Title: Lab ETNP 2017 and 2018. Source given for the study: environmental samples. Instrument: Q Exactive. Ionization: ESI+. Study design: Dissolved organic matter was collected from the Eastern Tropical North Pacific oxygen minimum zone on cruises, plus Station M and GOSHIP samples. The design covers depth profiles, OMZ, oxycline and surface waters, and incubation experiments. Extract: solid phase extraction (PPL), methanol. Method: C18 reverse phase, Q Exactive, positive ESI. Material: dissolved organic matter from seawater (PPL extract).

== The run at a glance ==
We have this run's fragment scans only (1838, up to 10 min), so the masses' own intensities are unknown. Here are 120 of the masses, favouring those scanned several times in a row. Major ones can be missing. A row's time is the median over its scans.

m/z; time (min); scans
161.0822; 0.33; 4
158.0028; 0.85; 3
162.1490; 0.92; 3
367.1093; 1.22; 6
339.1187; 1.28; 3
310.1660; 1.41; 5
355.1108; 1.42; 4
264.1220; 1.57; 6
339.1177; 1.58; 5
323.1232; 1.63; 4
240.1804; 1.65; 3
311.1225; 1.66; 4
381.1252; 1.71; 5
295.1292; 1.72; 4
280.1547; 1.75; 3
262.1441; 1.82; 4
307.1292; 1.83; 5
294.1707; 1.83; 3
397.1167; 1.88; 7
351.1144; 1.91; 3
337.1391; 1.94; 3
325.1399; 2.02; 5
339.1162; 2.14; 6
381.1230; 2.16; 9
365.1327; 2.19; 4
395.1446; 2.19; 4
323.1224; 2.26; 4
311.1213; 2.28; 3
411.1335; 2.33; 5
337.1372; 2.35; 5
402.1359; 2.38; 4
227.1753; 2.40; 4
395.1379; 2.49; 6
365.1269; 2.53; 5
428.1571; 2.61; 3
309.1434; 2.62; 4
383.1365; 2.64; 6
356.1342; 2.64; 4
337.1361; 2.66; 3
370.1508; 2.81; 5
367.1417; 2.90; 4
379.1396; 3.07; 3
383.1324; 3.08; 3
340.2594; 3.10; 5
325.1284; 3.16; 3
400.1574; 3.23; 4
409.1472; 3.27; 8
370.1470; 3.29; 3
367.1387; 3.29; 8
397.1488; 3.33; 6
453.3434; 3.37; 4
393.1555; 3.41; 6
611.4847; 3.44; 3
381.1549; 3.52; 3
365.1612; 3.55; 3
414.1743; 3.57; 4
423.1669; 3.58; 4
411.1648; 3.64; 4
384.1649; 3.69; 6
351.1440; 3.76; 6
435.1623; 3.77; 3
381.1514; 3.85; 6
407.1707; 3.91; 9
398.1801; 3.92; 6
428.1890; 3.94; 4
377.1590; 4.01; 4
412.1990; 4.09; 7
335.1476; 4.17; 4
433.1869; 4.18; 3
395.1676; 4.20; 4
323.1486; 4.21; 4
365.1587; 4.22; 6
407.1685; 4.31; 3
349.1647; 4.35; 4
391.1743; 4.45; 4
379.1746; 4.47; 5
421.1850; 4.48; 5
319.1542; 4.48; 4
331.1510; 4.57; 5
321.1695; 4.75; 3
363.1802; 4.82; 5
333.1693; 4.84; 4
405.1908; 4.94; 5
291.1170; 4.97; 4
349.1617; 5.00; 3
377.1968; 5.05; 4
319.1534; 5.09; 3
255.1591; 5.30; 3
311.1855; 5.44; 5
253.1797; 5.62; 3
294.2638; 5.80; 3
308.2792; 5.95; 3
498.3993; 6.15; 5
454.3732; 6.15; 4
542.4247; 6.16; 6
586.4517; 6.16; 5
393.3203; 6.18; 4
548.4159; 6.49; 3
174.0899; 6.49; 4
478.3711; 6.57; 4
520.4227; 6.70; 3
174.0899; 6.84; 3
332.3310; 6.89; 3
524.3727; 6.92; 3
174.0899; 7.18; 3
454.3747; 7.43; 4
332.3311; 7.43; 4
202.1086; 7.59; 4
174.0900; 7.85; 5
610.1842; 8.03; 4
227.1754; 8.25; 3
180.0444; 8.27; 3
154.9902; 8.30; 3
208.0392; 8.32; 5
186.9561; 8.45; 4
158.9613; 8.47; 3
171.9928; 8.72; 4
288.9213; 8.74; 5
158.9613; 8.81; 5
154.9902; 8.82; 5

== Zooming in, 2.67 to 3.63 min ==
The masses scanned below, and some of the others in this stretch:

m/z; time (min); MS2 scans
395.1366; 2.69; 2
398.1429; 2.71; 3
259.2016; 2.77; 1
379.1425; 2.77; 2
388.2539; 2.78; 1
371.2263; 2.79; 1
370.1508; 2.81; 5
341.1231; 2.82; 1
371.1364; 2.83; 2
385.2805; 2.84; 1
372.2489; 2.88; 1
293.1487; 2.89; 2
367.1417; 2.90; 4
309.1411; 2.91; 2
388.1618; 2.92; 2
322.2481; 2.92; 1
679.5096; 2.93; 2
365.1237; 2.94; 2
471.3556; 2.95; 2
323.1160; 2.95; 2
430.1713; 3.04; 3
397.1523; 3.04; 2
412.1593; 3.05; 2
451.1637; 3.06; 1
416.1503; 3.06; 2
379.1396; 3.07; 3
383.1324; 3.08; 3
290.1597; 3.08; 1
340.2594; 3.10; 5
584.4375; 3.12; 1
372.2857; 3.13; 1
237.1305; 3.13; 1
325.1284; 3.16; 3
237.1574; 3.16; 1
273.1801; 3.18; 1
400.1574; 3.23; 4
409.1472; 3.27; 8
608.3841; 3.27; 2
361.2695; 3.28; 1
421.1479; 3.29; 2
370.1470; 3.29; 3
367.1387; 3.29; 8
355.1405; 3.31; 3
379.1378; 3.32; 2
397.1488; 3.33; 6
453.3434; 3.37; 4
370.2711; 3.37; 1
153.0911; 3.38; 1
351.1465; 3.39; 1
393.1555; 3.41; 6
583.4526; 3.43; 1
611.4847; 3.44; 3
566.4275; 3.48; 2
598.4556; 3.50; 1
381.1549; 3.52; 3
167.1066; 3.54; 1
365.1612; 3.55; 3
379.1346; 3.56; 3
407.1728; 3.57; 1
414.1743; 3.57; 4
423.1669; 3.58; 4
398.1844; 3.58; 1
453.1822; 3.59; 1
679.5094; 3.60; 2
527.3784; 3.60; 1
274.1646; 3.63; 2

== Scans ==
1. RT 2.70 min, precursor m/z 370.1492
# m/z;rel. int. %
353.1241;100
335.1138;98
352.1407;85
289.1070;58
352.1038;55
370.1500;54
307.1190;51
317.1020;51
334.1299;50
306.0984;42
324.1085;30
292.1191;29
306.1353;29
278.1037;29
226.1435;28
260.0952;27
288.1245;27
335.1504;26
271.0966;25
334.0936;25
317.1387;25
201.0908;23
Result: Composition C17H24NO8+; not identified further. Confidence 1.00.
Peak assignments: m/z 201.0908 C13H13O2+ (C4H11NO6 lost); m/z 226.1435 C12H20NO3+ (C5H4O5 lost); m/z 271.0966 C16H15O4+; m/z 289.1070 C16H17O5+; m/z 292.1191 C15H18NO5+ (C2H6O3 lost); m/z 306.0984 C15H16NO6+; m/z 307.1190 C16H19O6+ (CH5NO2 lost); m/z 317.1020 C17H17O6+ (2 H2O + NH3 lost); m/z 324.1085 C15H18NO7+ (C2H6O lost); m/z 334.1299 C17H20NO6+ (2 H2O lost); m/z 335.1138 C17H19O7+ (H2O + NH3 lost); m/z 353.1241 C17H21O8+ (NH3 lost); m/z 370.1500 C17H24NO8+ (precursor)

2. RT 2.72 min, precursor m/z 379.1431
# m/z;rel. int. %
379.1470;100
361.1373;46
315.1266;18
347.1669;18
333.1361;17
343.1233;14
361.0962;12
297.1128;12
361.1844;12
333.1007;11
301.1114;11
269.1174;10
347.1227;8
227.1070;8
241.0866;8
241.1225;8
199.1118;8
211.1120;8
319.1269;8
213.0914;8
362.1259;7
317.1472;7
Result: Neutral losses: 2 H2O to 343.1233, C2H6O to 333.1007, CH2O2 + H2O to 315.1266.

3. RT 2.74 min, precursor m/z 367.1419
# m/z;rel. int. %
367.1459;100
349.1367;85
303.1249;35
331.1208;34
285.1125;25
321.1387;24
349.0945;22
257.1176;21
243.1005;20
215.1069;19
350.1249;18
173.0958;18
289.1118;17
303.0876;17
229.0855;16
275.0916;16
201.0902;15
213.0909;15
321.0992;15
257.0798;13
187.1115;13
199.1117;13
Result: Neutral losses: 2 H2O to 331.1208, C2H6O to 321.0992, CH2O2 + H2O to 303.1249.

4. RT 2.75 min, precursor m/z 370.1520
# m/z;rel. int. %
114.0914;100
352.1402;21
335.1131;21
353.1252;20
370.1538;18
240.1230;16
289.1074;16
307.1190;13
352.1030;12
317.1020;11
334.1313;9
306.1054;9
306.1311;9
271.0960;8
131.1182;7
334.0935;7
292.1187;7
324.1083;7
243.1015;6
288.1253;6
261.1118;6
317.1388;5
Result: Best ion formula, uncertain: C18H20N5O4+. A better scan would help confirm this. Confidence 0.68.
Peak assignments: m/z 114.0914 C6H12NO+; m/z 243.1015 C15H15O3+ (C3H5N5O lost); m/z 261.1118 C15H17O4+ (C3H3N5 lost); m/z 288.1253 C17H14N5+; m/z 289.1074 C17H13N4O+; m/z 292.1187 C16H14N5O+ (C2H6O3 lost); m/z 307.1190 C17H15N4O2+ (CH5NO2 lost); m/z 317.1020 C18H13N4O2+ (2 H2O + NH3 lost); m/z 324.1083 C16H14N5O3+ (C2H6O lost); m/z 334.1313 C18H16N5O2+ (2 H2O lost); m/z 335.1131 C18H15N4O3+ (H2O + NH3 lost); m/z 352.1402 C18H18N5O3+ (H2O lost); m/z 353.1252 C18H17N4O4+ (NH3 lost); m/z 370.1538 C18H20N5O4+ (precursor)

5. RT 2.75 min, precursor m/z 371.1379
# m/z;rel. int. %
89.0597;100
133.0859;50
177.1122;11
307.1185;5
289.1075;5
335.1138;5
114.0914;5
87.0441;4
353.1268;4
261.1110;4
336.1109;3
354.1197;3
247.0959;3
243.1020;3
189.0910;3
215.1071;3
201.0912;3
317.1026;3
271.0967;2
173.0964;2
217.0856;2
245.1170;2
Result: Low-mass fragments fit 133.0859 C6H13O3+, 89.0597 C4H9O2+. Formula candidates: C16H24N2O6P+, score 0.12.

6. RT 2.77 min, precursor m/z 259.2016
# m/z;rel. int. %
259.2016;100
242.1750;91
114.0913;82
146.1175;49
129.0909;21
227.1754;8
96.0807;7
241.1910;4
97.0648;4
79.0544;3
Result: Likely formula C13H26N2O3 ([M+H]+, ion C13H27N2O3+). Confidence 0.99. Likely class: Fatty Acyls.
Candidates for C13H26N2O3 [M+H]+, with the chance of each: methyl 6-(6-aminohexanoylamino)hexanoate, COC(=O)CCCCCNC(=O)CCCCCN (in silico), p=0.21; other, p=0.79
Peak assignments: m/z 96.0807 C6H10N+ (C7H17NO3 lost); m/z 97.0648 C6H9O+ (C7H18N2O2 lost); m/z 114.0913 C6H12NO+ (C7H15NO2 lost); m/z 129.0909 C7H13O2+ (C6H14N2O lost); m/z 146.1175 C7H16NO2+ (C6H11NO lost); m/z 227.1754 C12H23N2O2+ (CH4O lost); m/z 241.1910 C13H25N2O2+ (H2O lost); m/z 242.1750 C13H24NO3+ (NH3 lost); m/z 259.2016 C13H27N2O3+ (precursor)

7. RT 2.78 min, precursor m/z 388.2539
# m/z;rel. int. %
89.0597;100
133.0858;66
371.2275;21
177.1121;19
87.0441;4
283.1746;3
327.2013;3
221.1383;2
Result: Best structure, with high confidence: Octaethylene glycol, OCCOCCOCCOCCOCCOCCOCCOCCO (C16H34O9, [M+NH4]+). Confidence 0.91. Likely class: Organooxygen compounds.
Candidates for C16H34O9 [M+NH4]+, with the chance of each: Octaethylene glycol, OCCOCCOCCOCCOCCOCCOCCOCCO, p=0.91; other, p=0.09
Peak assignments: m/z 89.0597 C4H9O2+ from *CCOCCO; m/z 133.0858 C6H13O3+ from *CCOCCOCCO; m/z 177.1121 C8H17O4+ from *CCOCCOCCOCCO; m/z 371.2275 C16H35O9+ (NH3 lost)

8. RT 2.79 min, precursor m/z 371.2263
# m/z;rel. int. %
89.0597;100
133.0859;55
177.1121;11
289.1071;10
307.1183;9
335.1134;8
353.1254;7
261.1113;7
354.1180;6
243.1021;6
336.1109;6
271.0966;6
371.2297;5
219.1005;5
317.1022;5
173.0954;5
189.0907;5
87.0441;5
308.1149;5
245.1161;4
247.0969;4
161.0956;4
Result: Elutes with scan 7, and the two masses fit one molecule, C16H34O9, as [M+NH4]+ there and [M+H]+ here. Tentatively Octaethylene glycol, OCCOCCOCCOCCOCCOCCOCCOCCO (C16H34O9, [M+H]+). Confidence 0.63.
Candidates for C16H34O9 [M+H]+, with the chance of each: Octaethylene glycol, OCCOCCOCCOCCOCCOCCOCCOCCO, p=0.63; other, p=0.37
Peak assignments: m/z 87.0441 C4H7O2+; m/z 89.0597 C4H9O2+; m/z 133.0859 C6H13O3+; m/z 161.0956 C11H13O+; m/z 173.0954 C12H13O+; m/z 177.1121 C8H17O4+ (C8H18O5 lost); m/z 189.0907 C12H13O2+; m/z 371.2297 C16H35O9+ (precursor)

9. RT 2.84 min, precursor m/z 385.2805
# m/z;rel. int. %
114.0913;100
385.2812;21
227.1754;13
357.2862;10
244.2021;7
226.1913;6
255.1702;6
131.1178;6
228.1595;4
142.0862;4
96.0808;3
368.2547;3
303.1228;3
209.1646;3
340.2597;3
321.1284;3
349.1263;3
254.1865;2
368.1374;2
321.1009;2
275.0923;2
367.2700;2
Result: Likely formula C19H36N4O4 ([M+H]+, ion C19H37N4O4+). Confidence 0.83.
Candidates for C19H36N4O4 [M+H]+, with the chance of each: NC(=O)CCCCCNC(=O)CCCCCNC(=O)CCCCCNC=O (in silico), p=0.13; other, p=0.87
Peak assignments: m/z 114.0913 C6H12NO+; m/z 131.1178 C6H15N2O+; m/z 226.1913 C12H24N3O+ (C7H13NO3 lost); m/z 227.1754 C12H23N2O2+ (C7H14N2O2 lost); m/z 228.1595 C12H22NO3+ (C7H15N3O lost); m/z 244.2021 C12H26N3O2+ (C7H11NO2 lost); m/z 255.1702 C13H23N2O3+ (C6H14N2O lost); m/z 357.2862 C18H37N4O3+ (CO lost); m/z 385.2812 C19H37N4O4+ (precursor)

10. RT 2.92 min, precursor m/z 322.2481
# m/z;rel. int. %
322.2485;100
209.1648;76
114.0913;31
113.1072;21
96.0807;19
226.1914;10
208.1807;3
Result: Best ion formula, uncertain: C18H32N3O2+. Confidence 0.83.
Peak assignments: m/z 96.0807 C6H10N+; m/z 113.1072 C6H13N2+; m/z 114.0913 C6H12NO+; m/z 209.1648 C12H21N2O+ (C6H11NO lost); m/z 226.1914 C12H24N3O+ (C6H8O lost); m/z 322.2485 C18H32N3O2+ (precursor)

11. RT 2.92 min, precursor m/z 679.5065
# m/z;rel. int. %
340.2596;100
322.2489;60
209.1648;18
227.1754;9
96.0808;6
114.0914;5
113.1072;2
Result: Possibly a dimer of the ion at 340.2596. Low-mass fragments fit 114.0914 C6H12NO+, 96.0808 C6H10N+.

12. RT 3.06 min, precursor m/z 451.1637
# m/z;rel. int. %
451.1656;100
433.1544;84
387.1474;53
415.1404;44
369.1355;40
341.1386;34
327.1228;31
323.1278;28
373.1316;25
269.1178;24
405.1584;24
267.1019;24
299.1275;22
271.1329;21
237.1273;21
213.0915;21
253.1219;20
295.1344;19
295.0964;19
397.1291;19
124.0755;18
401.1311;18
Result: C21H20FN8O3+ fits the precursor's mass; [M+H]+ of C21H19FN8O3. Structure not assigned.
Peak assignments: m/z 124.0755 C7H10NO+; m/z 295.1344 C17H16FN4+ (C4H4N4O3 lost); m/z 369.1355 C19H18FN4O3+ (C2H2N4 lost); m/z 373.1316 C19H14FN8+ (C2H6O3 lost); m/z 387.1474 C20H16FN8+ (CH2O2 + H2O lost); m/z 405.1584 C20H18FN8O+ (CH2O2 lost); m/z 415.1404 C21H17N7O3+•; m/z 433.1544 C21H18FN8O2+ (H2O lost); m/z 451.1656 C21H20FN8O3+ (precursor)

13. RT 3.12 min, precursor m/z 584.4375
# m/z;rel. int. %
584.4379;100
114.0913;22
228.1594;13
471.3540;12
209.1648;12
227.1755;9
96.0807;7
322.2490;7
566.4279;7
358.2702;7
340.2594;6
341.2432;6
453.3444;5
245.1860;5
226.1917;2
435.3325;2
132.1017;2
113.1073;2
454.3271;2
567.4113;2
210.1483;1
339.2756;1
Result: [M+H]+ of C30H57N5O6, probably NCCCCCC(=O)NCCCCCC(=O)NCCCCCC(=O)NCCCCCC(=O)NCCCCCC(=O)O. Confidence 0.80. Likely class: Fatty Acyls.
Candidates for C30H57N5O6 [M+H]+, with the chance of each: NCCCCCC(=O)NCCCCCC(=O)NCCCCCC(=O)NCCCCCC(=O)NCCCCCC(=O)O, p=0.80; other, p=0.20
Peak assignments: m/z 96.0807 C6H10N+; m/z 113.1073 C6H13N2+; m/z 114.0913 C6H12NO+ from *C(=O)CCCCCN; m/z 132.1017 C6H14NO2+ from *NCCCCCC(=O)O; m/z 209.1648 C12H21N2O+; m/z 226.1917 C12H24N3O+; m/z 227.1755 C12H23N2O2+ from *C(=O)CCCCCNC(=O)CCCCCN; m/z 228.1594 C12H22NO3+ from *CCCCCC(=O)NCCCCCC(=O)O; m/z 245.1860 C12H25N2O3+ from *NCCCCCC(=O)NCCCCCC(=O)O; m/z 322.2490 C18H32N3O2+; m/z 340.2594 C18H34N3O3+ from *C(=O)CCCCCNC(=O)CCCCCNC(=O)CCCCCN; m/z 341.2432 C18H33N2O4+ from *CCCCCC(=O)NCCCCCC(=O)NCCCCCC(=O)O; m/z 358.2702 C18H36N3O4+ from *NCCCCCC(=O)NCCCCCC(=O)NCCCCCC(=O)O; m/z 435.3325 C24H43N4O3+ (C6H15NO3 lost); m/z 453.3444 C24H45N4O4+ from *C(=O)CCCCCNC(=O)CCCCCNC(=O)CCCCCNC(=O)CCCCCN; m/z 454.3271 C24H44N3O5+ from *CCCCCC(=O)NCCCCCC(=O)NCCCCCC(=O)NCCCCCC(=O)O; m/z 471.3540 C24H47N4O5+ from *NCCCCCC(=O)NCCCCCC(=O)NCCCCCC(=O)NCCCCCC(=O)O; m/z 566.4279 C30H56N5O5+ (H2O lost); m/z 567.4113 C30H55N4O6+ (NH3 lost); m/z 584.4379 C30H58N5O6+ (precursor)

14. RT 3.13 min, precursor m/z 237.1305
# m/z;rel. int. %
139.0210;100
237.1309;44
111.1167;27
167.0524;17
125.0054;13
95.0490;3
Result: Composition C14H21OS+; not identified further. Confidence 1.00.
Peak assignments: m/z 111.1167 C8H15+ (C6H6OS lost); m/z 125.0054 C6H5OS+ (C8H16 lost); m/z 139.0210 C7H7OS+ (C7H14 lost); m/z 167.0524 C9H11OS+ (C5H10 lost); m/z 237.1309 C14H21OS+ (precursor)

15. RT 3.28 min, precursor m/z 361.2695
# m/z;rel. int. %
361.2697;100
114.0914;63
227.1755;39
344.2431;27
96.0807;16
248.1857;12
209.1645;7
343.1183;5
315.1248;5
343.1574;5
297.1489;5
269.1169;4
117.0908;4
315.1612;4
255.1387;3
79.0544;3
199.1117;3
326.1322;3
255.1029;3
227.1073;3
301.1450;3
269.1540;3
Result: Neutral losses: NH3 to 344.2431. Formula candidates: C18H37N2O5+, score 0.91. The first would be C18H36N2O5 as [M+H]+. Under C18H37N2O5+: assigned ions: 344.2431 C18H34NO5+, 248.1857 C12H26NO4+, 227.1755 C12H23N2O2+, 117.0908 C6H13O2+, 114.0914 C6H12NO+, 96.0807 C6H10N+, 79.0544 C6H7+.

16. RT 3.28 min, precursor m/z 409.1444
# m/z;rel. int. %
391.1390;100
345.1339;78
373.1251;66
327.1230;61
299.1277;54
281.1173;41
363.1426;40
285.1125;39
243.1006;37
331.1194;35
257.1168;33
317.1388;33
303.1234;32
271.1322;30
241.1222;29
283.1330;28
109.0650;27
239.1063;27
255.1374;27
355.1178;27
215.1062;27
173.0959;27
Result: Low-mass fragments fit 109.0650 C7H9O+.

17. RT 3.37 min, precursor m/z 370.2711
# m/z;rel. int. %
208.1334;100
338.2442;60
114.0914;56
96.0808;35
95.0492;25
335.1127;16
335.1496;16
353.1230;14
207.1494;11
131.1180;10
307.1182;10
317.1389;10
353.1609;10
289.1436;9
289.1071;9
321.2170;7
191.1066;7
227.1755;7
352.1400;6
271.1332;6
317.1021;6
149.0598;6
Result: Likely formula C19H35N3O4 ([M+H]+, ion C19H36N3O4+). Confidence 0.87.
Peak assignments: m/z 95.0492 C6H7O+; m/z 96.0808 C6H10N+; m/z 114.0914 C6H12NO+; m/z 131.1180 C6H15N2O+; m/z 149.0598 C9H9O2+; m/z 191.1066 C12H15O2+; m/z 207.1494 C12H19N2O+ (C7H17NO3 lost); m/z 208.1334 C12H18NO2+ (C7H18N2O2 lost); m/z 227.1755 C12H23N2O2+ (C7H13NO2 lost); m/z 321.2170 C18H29N2O3+; m/z 338.2442 C18H32N3O3+ (CH4O lost)

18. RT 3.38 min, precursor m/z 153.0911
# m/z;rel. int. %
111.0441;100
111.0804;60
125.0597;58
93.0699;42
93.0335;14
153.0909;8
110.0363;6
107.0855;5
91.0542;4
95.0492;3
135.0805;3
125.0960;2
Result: Composition C9H13O2+; not identified further. Confidence 1.00.
Peak assignments: m/z 91.0542 C7H7+ (C2H6O2 lost); m/z 93.0335 C6H5O+ (C3H8O lost); m/z 93.0699 C7H9+ (C2H4O2 lost); m/z 107.0855 C8H11+ (CH2O2 lost); m/z 111.0441 C6H7O2+ (C3H6 lost); m/z 111.0804 C7H11O+ (C2H2O lost); m/z 125.0597 C7H9O2+ (C2H4 lost); m/z 153.0909 C9H13O2+ (precursor)

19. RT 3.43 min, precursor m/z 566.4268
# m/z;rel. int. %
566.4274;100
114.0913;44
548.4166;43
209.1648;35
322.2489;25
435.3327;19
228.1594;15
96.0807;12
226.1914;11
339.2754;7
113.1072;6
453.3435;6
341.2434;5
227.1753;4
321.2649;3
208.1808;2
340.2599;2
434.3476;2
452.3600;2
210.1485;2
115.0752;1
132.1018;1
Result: Tentatively O=C1CCCCCNC(=O)CCCCCNC(=O)CCCCCNC(=O)CCCCCNC(=O)CCCCCN1 (C30H55N5O5, [M+H]+). Confidence 0.58.
Candidates for C30H55N5O5 [M+H]+, with the chance of each: O=C1CCCCCNC(=O)CCCCCNC(=O)CCCCCNC(=O)CCCCCNC(=O)CCCCCN1, p=0.58; other, p=0.42
Peak assignments: m/z 96.0807 C6H10N+; m/z 113.1072 C6H13N2+; m/z 114.0913 C6H12NO+; m/z 208.1808 C12H22N3+; m/z 209.1648 C12H21N2O+; m/z 226.1914 C12H24N3O+; m/z 227.1753 C12H23N2O2+; m/z 228.1594 C12H22NO3+; m/z 322.2489 C18H32N3O2+; m/z 339.2754 C18H35N4O2+; m/z 340.2599 C18H34N3O3+; m/z 341.2434 C18H33N2O4+; m/z 434.3476 C24H44N5O2+ (C6H12O3 lost); m/z 435.3327 C24H43N4O3+ (C6H13NO2 lost); m/z 452.3600 C24H46N5O3+ (C6H10O2 lost); m/z 453.3435 C24H45N4O4+ (C6H11NO lost); m/z 548.4166 C30H54N5O4+ (H2O lost); m/z 566.4274 C30H56N5O5+ (precursor)

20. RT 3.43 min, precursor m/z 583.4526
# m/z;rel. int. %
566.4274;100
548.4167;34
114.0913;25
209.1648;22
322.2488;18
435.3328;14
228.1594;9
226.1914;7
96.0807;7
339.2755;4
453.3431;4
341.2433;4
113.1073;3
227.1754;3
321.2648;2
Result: Comes out with scan 19, and together they fit one molecule, C30H55N5O5, as [M+H]+ there and [M+NH4]+ here. That would make the ion C30H59N6O5+.
Candidates for C30H55N5O5 [M+NH4]+, with the chance of each: O=C1CCCCCNC(=O)CCCCCNC(=O)CCCCCNC(=O)CCCCCNC(=O)CCCCCN1, p=0.49; other, p=0.51
Peak assignments: m/z 96.0807 C6H10N+; m/z 114.0913 C6H12NO+; m/z 209.1648 C12H21N2O+; m/z 226.1914 C12H24N3O+; m/z 228.1594 C12H22NO3+; m/z 322.2488 C18H32N3O2+; m/z 339.2755 C18H35N4O2+; m/z 435.3328 C24H43N4O3+ (C6H16N2O2 lost); m/z 453.3431 C24H45N4O4+ (C6H14N2O lost); m/z 548.4167 C30H54N5O4+ (H2O + NH3 lost); m/z 566.4274 C30H56N5O5+ (NH3 lost)

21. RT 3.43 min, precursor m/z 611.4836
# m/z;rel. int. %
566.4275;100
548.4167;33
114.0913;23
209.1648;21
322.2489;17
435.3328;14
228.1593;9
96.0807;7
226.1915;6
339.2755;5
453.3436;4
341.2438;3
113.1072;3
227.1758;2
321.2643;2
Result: Neutral losses: C2H7N to 566.4275. Low-mass fragments fit 114.0913 C6H12NO+, 96.0807 C6H10N+.

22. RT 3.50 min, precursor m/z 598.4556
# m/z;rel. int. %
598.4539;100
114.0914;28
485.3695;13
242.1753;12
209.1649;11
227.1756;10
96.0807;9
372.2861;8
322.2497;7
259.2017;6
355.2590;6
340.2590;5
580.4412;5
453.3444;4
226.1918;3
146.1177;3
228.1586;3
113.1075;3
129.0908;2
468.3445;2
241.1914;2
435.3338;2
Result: Likely formula C31H59N5O6 ([M+H]+, ion C31H60N5O6+). Confidence 0.99.
Candidates for C31H59N5O6 [M+H]+, with the chance of each: COC(=O)CCCCCNC(=O)CCCCCNC(=O)CCCCCNC(=O)CCCCCNC(=O)CCCCCN (in silico), p=0.18; other, p=0.82
Peak assignments: m/z 96.0807 C6H10N+; m/z 113.1075 C6H13N2+; m/z 114.0914 C6H12NO+; m/z 129.0908 C7H13O2+; m/z 146.1177 C7H16NO2+; m/z 209.1649 C12H21N2O+; m/z 226.1918 C12H24N3O+; m/z 227.1756 C12H23N2O2+; m/z 228.1586 C12H22NO3+; m/z 241.1914 C13H25N2O2+; m/z 242.1753 C13H24NO3+; m/z 259.2017 C13H27N2O3+; m/z 322.2497 C18H32N3O2+; m/z 340.2590 C18H34N3O3+; m/z 355.2590 C19H35N2O4+; m/z 372.2861 C19H38N3O4+; m/z 435.3338 C24H43N4O3+ (C7H17NO3 lost); m/z 453.3444 C24H45N4O4+ (C7H15NO2 lost); m/z 485.3695 C25H49N4O5+ (C6H11NO lost); m/z 580.4412 C31H58N5O5+ (H2O lost); m/z 598.4539 C31H60N5O6+ (precursor)

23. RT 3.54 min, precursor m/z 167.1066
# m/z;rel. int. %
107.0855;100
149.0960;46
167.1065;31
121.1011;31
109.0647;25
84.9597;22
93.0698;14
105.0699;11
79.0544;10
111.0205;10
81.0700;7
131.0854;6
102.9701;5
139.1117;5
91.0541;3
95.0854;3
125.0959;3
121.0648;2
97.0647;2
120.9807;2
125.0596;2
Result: Composition C10H15O2+; not identified further. May be an in-source fragment. Confidence 1.00.
Peak assignments: m/z 79.0544 C6H7+ (C4H8O2 lost); m/z 81.0700 C6H9+ (C4H6O2 lost); m/z 93.0698 C7H9+ (C3H6O2 lost); m/z 105.0699 C8H9+ (C2H6O2 lost); m/z 107.0855 C8H11+ (C2H4O2 lost); m/z 109.0647 C7H9O+ (C3H6O lost); m/z 121.1011 C9H13+ (CH2O2 lost); m/z 131.0854 C10H11+ (2 H2O lost); m/z 139.1117 C9H15O+ (CO lost); m/z 149.0960 C10H13O+ (H2O lost); m/z 167.1065 C10H15O2+ (precursor)

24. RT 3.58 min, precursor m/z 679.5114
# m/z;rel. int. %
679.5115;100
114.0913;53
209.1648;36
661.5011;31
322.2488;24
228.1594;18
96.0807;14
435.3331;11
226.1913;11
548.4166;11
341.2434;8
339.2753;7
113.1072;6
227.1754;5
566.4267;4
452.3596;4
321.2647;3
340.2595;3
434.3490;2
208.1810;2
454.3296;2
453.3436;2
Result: Best ion formula, uncertain: C36H67N6O6+. A better scan would help confirm this. Confidence 0.88.
Peak assignments: m/z 96.0807 C6H10N+; m/z 113.1072 C6H13N2+; m/z 114.0913 C6H12NO+; m/z 208.1810 C12H22N3+; m/z 209.1648 C12H21N2O+; m/z 226.1913 C12H24N3O+; m/z 227.1754 C12H23N2O2+; m/z 228.1594 C12H22NO3+; m/z 322.2488 C18H32N3O2+; m/z 339.2753 C18H35N4O2+; m/z 340.2595 C18H34N3O3+; m/z 435.3331 C24H43N4O3+; m/z 452.3596 C24H46N5O3+; m/z 548.4166 C30H54N5O4+ (C6H13NO2 lost); m/z 566.4267 C30H56N5O5+ (C6H11NO lost); m/z 661.5011 C36H65N6O5+ (H2O lost); m/z 679.5115 C36H67N6O6+ (precursor)

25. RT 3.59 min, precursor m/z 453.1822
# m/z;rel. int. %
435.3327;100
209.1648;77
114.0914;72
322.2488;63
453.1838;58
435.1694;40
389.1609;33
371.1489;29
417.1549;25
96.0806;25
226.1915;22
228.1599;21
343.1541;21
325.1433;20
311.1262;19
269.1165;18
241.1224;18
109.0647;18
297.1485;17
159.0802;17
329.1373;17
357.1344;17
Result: Low-mass fragments fit 114.0914 C6H12NO+, 109.0647 C7H9O+, 96.0806 C6H10N+.

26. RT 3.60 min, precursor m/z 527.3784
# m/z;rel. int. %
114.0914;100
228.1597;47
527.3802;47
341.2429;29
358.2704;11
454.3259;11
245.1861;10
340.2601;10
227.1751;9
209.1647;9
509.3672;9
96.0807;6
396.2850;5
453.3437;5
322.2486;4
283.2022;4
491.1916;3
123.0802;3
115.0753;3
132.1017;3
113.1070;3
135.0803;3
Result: Likely formula C27H50N4O6 ([M+H]+, ion C27H51N4O6+). Confidence 0.96. Likely class: Fatty Acyls.
Candidates for C27H50N4O6 [M+H]+, with the chance of each: CCC(=O)NCCCCCC(=O)NCCCCCC(=O)NCCCCCC(=O)NCCCCCC(=O)O (in silico), p=0.22; other, p=0.78
Peak assignments: m/z 96.0807 C6H10N+; m/z 114.0914 C6H12NO+; m/z 209.1647 C12H21N2O+; m/z 227.1751 C12H23N2O2+; m/z 228.1597 C12H22NO3+; m/z 245.1861 C12H25N2O3+; m/z 322.2486 C18H32N3O2+; m/z 340.2601 C18H34N3O3+ (C9H17NO3 lost); m/z 341.2429 C18H33N2O4+ (C9H18N2O2 lost); m/z 358.2704 C18H36N3O4+ (C9H15NO2 lost); m/z 396.2850 C21H38N3O4+ (C6H13NO2 lost); m/z 453.3437 C24H45N4O4+ (C3H6O2 lost); m/z 454.3259 C24H44N3O5+ (C3H7NO lost); m/z 527.3802 C27H51N4O6+ (precursor)

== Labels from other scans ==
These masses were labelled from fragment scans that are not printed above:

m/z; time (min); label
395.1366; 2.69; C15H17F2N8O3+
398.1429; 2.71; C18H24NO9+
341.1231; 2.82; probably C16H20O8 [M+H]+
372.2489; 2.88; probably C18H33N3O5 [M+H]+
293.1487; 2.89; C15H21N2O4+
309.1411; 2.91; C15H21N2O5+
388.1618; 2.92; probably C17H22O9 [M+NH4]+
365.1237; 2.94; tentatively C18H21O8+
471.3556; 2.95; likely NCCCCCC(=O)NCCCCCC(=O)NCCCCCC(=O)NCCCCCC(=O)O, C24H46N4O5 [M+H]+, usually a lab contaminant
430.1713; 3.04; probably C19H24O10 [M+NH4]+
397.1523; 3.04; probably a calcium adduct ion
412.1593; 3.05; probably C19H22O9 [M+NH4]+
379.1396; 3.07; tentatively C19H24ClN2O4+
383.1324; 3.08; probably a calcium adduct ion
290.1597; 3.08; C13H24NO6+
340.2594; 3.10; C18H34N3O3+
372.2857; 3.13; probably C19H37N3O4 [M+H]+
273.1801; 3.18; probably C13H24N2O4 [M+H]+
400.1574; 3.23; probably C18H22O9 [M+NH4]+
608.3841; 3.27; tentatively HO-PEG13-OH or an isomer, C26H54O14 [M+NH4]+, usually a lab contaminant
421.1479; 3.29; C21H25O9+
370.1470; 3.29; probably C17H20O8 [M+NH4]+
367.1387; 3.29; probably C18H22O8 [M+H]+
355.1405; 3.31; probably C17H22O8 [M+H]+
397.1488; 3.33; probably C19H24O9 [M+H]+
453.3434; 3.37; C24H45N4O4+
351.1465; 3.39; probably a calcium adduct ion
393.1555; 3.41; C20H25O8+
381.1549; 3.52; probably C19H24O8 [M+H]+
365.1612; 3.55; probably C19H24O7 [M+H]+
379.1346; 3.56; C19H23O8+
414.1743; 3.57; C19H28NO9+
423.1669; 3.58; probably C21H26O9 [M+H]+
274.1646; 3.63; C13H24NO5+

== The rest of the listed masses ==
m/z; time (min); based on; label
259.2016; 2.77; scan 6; probably C13H26N2O3 [M+H]+
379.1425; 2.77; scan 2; unlabelled
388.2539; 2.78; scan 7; Octaethylene glycol, C16H34O9 [M+NH4]+, usually a lab contaminant
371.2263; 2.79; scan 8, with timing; probably [M+H]+ of the molecule that gives 388.2539 (Octaethylene glycol), usually a lab contaminant
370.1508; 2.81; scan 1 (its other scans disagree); C17H24NO8+
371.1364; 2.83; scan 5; unlabelled
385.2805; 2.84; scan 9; probably C19H36N4O4 [M+H]+
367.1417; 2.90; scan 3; unlabelled
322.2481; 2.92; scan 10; tentatively C18H32N3O2+
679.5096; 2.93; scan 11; unlabelled
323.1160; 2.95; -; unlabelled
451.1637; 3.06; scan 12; probably C21H19FN8O3 [M+H]+
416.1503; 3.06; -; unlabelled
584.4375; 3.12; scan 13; likely NCCCCCC(=O)NCCCCCC(=O)NCCCCCC(=O)NCCCCCC(=O)NCCCCCC(=O)O, C30H57N5O6 [M+H]+, usually a lab contaminant
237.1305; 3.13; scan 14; C14H21OS+
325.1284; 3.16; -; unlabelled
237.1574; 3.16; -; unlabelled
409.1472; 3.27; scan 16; unlabelled
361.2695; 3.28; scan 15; unlabelled
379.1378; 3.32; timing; probably [M+H-H2O]+ of the molecule that gives 397.1488 (C19H24O9)
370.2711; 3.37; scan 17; probably C19H35N3O4 [M+H]+
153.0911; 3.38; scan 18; C9H13O2+
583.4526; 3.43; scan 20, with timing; probably [M+NH4]+ of the molecule that gives 566.4275 (C30H55N5O5), usually a lab contaminant
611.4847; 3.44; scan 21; unlabelled
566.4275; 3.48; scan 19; tentatively O=C1CCCCCNC(=O)CCCCCNC(=O)CCCCCNC(=O)CCCCCNC(=O)CCCCCN1, C30H55N5O5 [M+H]+, usually a lab contaminant
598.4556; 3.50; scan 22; probably C31H59N5O6 [M+H]+
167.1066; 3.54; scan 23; C10H15O2+
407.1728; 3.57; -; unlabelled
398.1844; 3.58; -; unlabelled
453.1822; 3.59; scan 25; unlabelled
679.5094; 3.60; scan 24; tentatively C36H67N6O6+
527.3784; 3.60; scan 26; probably C27H50N4O6 [M+H]+

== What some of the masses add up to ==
- At 2.78 min, 2 masses probably come from one molecule, Octaethylene glycol (C16H34O9), usually a lab contaminant: 388.2539 [M+NH4]+ and 371.2263 [M+H]+.
- At 3.33 min, 2 masses probably come from one molecule, C19H24O9: 397.1488 [M+H]+ and 379.1378 [M+H-H2O]+.
- At 3.48 min, 2 masses probably come from one molecule, tentatively O=C1CCCCCNC(=O)CCCCCNC(=O)CCCCCNC(=O)CCCCCNC(=O)CCCCCN1 (C30H55N5O5), usually a lab contaminant: 566.4275 [M+H]+ and 583.4526 [M+NH4]+.